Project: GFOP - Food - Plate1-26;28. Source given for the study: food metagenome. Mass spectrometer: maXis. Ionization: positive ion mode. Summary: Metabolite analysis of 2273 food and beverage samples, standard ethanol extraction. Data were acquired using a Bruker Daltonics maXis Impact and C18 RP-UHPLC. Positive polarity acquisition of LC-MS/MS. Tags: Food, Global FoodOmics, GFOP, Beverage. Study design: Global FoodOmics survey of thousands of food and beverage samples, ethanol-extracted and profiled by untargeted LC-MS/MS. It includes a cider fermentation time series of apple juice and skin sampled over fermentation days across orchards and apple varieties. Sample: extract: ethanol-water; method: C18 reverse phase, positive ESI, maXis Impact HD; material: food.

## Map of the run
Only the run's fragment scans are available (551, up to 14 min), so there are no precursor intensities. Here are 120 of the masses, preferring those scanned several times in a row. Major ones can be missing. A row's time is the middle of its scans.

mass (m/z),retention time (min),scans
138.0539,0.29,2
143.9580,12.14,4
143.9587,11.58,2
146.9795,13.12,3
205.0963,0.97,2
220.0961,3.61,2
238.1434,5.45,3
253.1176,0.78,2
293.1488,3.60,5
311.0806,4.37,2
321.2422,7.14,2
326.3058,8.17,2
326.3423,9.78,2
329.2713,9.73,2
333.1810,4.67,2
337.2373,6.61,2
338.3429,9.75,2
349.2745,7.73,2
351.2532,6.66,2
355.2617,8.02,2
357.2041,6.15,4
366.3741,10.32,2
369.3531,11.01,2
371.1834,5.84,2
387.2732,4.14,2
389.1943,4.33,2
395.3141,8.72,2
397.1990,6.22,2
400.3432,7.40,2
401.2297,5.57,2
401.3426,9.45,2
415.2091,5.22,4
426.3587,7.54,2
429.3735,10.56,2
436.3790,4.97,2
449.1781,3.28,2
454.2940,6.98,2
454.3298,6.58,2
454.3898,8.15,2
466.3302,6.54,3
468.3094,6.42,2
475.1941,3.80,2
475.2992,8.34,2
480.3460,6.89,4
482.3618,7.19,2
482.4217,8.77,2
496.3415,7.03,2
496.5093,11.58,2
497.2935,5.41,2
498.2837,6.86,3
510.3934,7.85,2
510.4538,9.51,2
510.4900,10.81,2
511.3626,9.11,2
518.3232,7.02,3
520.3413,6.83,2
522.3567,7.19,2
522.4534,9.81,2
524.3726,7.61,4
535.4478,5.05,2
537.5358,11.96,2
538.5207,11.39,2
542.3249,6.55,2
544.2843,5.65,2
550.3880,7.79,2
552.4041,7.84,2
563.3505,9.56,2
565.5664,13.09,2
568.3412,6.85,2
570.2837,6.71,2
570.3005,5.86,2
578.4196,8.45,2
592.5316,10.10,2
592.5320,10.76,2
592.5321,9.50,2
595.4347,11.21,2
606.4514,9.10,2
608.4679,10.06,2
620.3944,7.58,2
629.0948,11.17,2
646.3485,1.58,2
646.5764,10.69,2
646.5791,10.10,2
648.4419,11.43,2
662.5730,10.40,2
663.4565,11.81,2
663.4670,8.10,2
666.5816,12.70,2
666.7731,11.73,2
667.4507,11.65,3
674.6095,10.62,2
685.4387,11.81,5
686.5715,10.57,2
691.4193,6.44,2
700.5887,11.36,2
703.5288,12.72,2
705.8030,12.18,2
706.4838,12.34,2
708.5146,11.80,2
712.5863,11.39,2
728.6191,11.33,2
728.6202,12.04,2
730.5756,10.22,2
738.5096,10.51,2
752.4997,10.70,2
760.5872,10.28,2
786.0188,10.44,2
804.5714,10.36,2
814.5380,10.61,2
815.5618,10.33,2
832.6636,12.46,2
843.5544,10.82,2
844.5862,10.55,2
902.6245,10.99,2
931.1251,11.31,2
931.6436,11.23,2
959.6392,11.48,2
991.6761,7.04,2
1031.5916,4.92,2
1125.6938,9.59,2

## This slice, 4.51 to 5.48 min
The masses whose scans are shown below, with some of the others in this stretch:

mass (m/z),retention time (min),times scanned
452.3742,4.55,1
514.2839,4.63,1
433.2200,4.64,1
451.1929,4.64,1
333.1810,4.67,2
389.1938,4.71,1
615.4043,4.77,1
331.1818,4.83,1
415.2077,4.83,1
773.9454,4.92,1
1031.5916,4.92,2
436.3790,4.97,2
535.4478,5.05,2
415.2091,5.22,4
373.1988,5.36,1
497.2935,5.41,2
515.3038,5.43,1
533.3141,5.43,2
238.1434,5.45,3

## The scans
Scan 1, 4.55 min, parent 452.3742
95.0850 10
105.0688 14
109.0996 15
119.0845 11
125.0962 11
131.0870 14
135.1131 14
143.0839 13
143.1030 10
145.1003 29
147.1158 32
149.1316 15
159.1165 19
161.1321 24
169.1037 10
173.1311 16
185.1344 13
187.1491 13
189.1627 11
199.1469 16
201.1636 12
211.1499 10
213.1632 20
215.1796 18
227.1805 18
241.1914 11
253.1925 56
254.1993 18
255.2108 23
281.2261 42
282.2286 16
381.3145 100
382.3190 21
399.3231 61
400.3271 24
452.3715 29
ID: Ion C27H50NO4+, likely [M+NH4]+ of C27H46O4; structure open. Confidence 0.93.
Possible structures for C27H46O4 [M+NH4]+ (probability): 3alpha,7alpha,12alpha-trihydroxy-5beta-cholestan-26-al, CC(C=O)CCCC(C)C1CCC2C3C(O)CC4CC(O)CCC4(C)C3CC(O)C12C 12% | 5-Cholestene-3beta,7alpha,12alpha,25-tetrol, CC(CCCC(C)(C)O)C1CCC2C3C(O)C=C4CC(O)CCC4(C)C3CC(O)C12C 4% | CC(CCC(O)C(C)(C)O)C1CCC2C3C(O)CC4CC(=O)CCC4(C)C3CCC12C 3% | none of these 81%
Peaks: 95.0850 C7H11+ | 105.0688 C8H9+ | 119.0845 C9H11+ | 125.0962 C8H13O+ | 145.1003 C11H13+ | 147.1158 C11H15+ | 149.1316 C11H17+ | 159.1165 C12H15+ | 161.1321 C12H17+ | 173.1311 C13H17+ | 189.1627 C14H21+ | 199.1469 C15H19+ | 201.1636 C15H21+ | 213.1632 C16H21+ | 215.1796 C16H23+ | 381.3145 C27H41O+ | 399.3231 C27H43O2+ (2 H2O + NH3 lost) | 452.3715 precursor

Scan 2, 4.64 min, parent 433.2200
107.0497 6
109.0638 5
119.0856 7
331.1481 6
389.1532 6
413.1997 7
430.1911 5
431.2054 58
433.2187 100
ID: Low-mass fragments fit 119.0856 C9H11+, 107.0497 C7H7O+.

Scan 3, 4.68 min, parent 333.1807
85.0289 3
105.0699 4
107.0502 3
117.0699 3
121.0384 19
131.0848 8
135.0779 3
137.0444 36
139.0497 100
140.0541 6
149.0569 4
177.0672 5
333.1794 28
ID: Low-mass fragments fit 139.0497 C6H7N2O2+, 131.0848 C10H11+.

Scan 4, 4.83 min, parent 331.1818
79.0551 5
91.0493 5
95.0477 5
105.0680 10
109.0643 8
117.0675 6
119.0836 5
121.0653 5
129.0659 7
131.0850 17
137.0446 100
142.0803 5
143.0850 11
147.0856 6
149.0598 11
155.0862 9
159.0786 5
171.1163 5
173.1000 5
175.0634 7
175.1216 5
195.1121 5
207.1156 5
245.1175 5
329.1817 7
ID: Low-mass fragments fit 171.1163 C13H15+, 143.0850 C11H11+, 131.0850 C10H11+.

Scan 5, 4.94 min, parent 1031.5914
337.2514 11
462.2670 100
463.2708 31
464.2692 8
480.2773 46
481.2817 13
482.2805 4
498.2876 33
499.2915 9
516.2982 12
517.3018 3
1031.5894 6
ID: The ion is C52H91N2O14S2+. Confidence 1.00.

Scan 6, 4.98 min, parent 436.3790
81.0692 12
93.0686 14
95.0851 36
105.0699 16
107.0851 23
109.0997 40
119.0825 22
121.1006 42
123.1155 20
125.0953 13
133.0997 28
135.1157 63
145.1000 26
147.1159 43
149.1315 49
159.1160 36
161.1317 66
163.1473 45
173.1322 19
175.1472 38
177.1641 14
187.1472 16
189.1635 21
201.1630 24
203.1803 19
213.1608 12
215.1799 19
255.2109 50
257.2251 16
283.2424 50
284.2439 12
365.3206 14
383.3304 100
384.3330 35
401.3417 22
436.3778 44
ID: The ion is C27H50NO3+. Confidence 1.00. Likely class: Steroids and steroid derivatives.
Possible structures for C27H46O3 [M+NH4]+ (probability): CC(C)=CCCC(C)C1CCC2C3C(O)CC4CC(O)CCC4(C)C3CC(O)C12C 16% | none of these 84%
Peaks: 81.0692 C6H9+ | 93.0686 C7H9+ | 95.0851 C7H11+ | 105.0699 C8H9+ | 107.0851 C8H11+ | 121.1006 C9H13+ | 123.1155 C9H15+ | 125.0953 C8H13O+ | 133.0997 C10H13+ | 135.1157 C10H15+ | 145.1000 C11H13+ | 147.1159 C11H15+ | 149.1315 C11H17+ | 159.1160 C12H15+ | 161.1317 C12H17+ | 163.1473 C12H19+ | 173.1322 C13H17+ | 175.1472 C13H19+ | 177.1641 C13H21+ | 187.1472 C14H19+ | 189.1635 C14H21+ | 201.1630 C15H21+ | 215.1799 C16H23+ | 365.3206 C27H41+ | 383.3304 C27H43O+ (2 H2O + NH3 lost) | 401.3417 C27H45O2+ (H2O + NH3 lost) | 436.3778 precursor

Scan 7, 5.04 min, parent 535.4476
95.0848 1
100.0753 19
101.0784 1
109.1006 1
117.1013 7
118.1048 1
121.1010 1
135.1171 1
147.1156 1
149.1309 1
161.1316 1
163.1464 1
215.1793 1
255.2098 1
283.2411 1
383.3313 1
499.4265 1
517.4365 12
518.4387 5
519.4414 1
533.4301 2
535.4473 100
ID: Tentative composition C32H59N2O4+. Confidence 0.71. Likely class: Steroids and steroid derivatives.
Peaks: 100.0753 C5H10NO+ | 109.1006 C8H13+ | 117.1013 C5H13N2O+ | 121.1010 C9H13+ | 135.1171 C10H15+ | 147.1156 C11H15+ | 161.1316 C12H17+ | 283.2411 C21H31+ | 517.4365 C32H57N2O3+ (H2O lost) | 535.4473 precursor

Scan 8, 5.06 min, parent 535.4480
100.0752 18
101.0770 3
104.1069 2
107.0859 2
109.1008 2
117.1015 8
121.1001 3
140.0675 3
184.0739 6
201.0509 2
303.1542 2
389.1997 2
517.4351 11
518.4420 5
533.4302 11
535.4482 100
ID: Losses from the precursor: H2O to 517.4351. Low-mass fragments fit 121.1001 C9H13+, 117.1015 C5H13N2O+, 109.1008 C8H13+, 107.0859 C8H11+, 104.1069 C5H14NO+.

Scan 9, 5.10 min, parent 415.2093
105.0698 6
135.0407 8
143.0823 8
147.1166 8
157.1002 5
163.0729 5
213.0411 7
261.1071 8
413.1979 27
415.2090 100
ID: Tentative composition C22H32NaO6+.

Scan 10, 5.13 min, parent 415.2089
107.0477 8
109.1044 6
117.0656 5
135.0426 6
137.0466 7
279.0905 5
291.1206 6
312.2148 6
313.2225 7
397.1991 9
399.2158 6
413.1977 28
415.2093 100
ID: Tentative composition C22H32NaO6+. This scan alone may not settle the call.

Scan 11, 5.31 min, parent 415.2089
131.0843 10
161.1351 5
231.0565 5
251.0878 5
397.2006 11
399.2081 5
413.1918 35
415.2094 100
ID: Tentative composition C22H32NaO6+.

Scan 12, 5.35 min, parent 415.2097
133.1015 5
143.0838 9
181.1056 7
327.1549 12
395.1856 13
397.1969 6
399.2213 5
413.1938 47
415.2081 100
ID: Tentative composition C22H32NaO6+.

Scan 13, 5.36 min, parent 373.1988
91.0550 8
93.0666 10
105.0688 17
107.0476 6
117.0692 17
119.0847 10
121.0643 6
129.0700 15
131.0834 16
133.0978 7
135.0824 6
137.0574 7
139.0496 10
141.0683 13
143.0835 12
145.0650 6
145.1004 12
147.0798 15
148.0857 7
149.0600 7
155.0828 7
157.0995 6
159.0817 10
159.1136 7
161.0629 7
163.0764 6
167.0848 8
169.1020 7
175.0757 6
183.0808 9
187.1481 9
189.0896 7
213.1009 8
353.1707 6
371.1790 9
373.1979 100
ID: Ion C20H30NaO5+, likely [M+Na]+ of C20H30O5; structure open. Confidence 0.73.
Peaks: 105.0688 C8H9+ | 117.0692 C9H9+ | 119.0847 C9H11+ | 121.0643 C8H9O+ | 129.0700 C10H9+ | 137.0574 C6H10NaO2+ | 145.0650 C10H9O+ | 145.1004 C11H13+ | 147.0798 C10H11O+ | 149.0600 C9H9O2+ | 167.0848 C13H11+ | 175.0757 C11H11O2+ | 183.0808 C13H11O+ | 187.1481 C14H19+ | 189.0896 C12H13O2+ | 373.1979 precursor

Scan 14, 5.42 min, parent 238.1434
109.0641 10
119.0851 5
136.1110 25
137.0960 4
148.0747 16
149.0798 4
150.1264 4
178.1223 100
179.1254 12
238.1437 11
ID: Ion C13H20NO3+, likely [M+H]+ of C13H19NO3; structure open. Confidence 0.86.
Peaks: 109.0641 C7H9O+ | 119.0851 C9H11+ | 136.1110 C9H14N+ | 148.0747 C9H10NO+ (C4H10O2 lost) | 150.1264 C10H16N+ (C3H4O3 lost) | 178.1223 C11H16NO+ (C2H4O2 lost) | 238.1437 precursor

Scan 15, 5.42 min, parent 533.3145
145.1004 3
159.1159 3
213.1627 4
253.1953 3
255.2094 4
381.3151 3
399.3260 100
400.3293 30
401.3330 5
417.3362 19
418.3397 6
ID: Ion C27H49O8S+, likely [M+H]+ of C27H48O8S; structure open. Confidence 0.96.
Possible structures for C27H48O8S [M+H]+ (probability): 5b-Cyprinol sulfate, CC(CCCC(CO)COS(=O)(=O)O)C1CCC2C3C(O)CC4CC(O)CCC4(C)C3CC(O)C12C 25% | CC(CCCC(CO)CO)C1CCC2C3C(O)CC4CC(OS(=O)(=O)O)CCC4(C)C3CC(O)C12C 9% | CC(CO)C(CCC(C)C1CCC2C3C(O)CC4CC(O)CCC4(C)C3CC(O)C12C)OS(=O)(=O)O (in silico) 3% | none of these 63%
Peaks: 213.1627 C16H21+ | 255.2094 C19H27+ | 399.3260 C24H47O2S+ | 417.3362 C24H49O3S+

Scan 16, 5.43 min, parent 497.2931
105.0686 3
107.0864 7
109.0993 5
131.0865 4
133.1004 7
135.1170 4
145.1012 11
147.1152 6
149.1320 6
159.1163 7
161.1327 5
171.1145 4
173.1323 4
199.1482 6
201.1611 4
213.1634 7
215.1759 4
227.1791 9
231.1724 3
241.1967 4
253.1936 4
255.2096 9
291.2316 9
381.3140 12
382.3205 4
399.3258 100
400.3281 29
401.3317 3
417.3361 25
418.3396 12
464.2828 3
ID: Elutes with scan 15, and the two masses fit one molecule, C27H48O8S, as [M+H]+ there and [M+H-2H2O]+ here. Neutral formula C27H48O8S ([M+H-2H2O]+); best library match CARP toxin, SMILES CC(CCCC(CO)COS(=O)(=O)O)C1CCC2C3C(O)CC4CC(O)CCC4(C)C3CC(O)C12C. No standard was run, so an isomer is possible.
Peaks: 105.0686 C8H9+ | 133.1004 C10H13+ | 135.1170 C10H15+ | 145.1012 C11H13+ | 149.1320 C11H17+ | 159.1163 C12H15+ | 161.1327 C12H17+ | 173.1323 C13H17+ | 199.1482 C15H19+ | 213.1634 C16H21+ | 227.1791 C17H23+ | 231.1724 C16H23O+ | 241.1967 C15H29S+ | 253.1936 C19H25+ | 255.2096 C19H27+ | 291.2316 C19H31O2+ | 399.3258 C27H43O2+ (H2O4S lost) | 417.3361 C27H45O3+ (SO3 lost)

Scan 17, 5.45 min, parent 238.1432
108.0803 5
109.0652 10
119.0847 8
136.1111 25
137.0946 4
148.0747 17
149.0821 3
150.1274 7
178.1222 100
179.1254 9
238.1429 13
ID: Ion C13H20NO3+, likely [M+H]+ of C13H19NO3; structure open. Confidence 0.86.
Peaks: 108.0803 C7H10N+ | 109.0652 C7H9O+ | 119.0847 C9H11+ | 136.1111 C9H14N+ | 137.0946 C9H13O+ | 148.0747 C9H10NO+ (C4H10O2 lost) | 150.1274 C10H16N+ (C3H4O3 lost) | 178.1222 C11H16NO+ (C2H4O2 lost) | 238.1429 precursor

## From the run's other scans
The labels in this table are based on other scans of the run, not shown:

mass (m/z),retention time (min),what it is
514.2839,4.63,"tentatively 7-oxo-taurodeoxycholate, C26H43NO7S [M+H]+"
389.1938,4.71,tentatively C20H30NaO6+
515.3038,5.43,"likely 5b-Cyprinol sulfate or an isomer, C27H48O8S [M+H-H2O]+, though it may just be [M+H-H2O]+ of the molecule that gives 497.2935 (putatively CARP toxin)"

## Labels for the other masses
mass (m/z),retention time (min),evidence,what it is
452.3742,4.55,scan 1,probably C27H46O4 [M+NH4]+
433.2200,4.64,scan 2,not assigned
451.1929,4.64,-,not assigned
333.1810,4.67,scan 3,not assigned
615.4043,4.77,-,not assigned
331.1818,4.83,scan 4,not assigned
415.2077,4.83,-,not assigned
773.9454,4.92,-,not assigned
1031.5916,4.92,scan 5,C52H91N2O14S2+
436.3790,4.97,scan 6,C27H50NO3+
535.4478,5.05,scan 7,tentatively C32H59N2O4+
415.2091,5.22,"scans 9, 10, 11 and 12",tentatively C22H32NaO6+
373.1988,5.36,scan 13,probably C20H30O5 [M+Na]+
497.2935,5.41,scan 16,"putatively CARP toxin, C27H48O8S [M+H-2H2O]+"
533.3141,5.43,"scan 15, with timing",probably [M+H]+ of the molecule that gives 497.2935 (putatively CARP toxin)
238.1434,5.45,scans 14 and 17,probably C13H19NO3 [M+H]+

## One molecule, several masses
- At 5.41 min, 2 masses probably come from one molecule, putatively CARP toxin (C27H48O8S): 497.2935 [M+H-2H2O]+ and 533.3141 [M+H]+.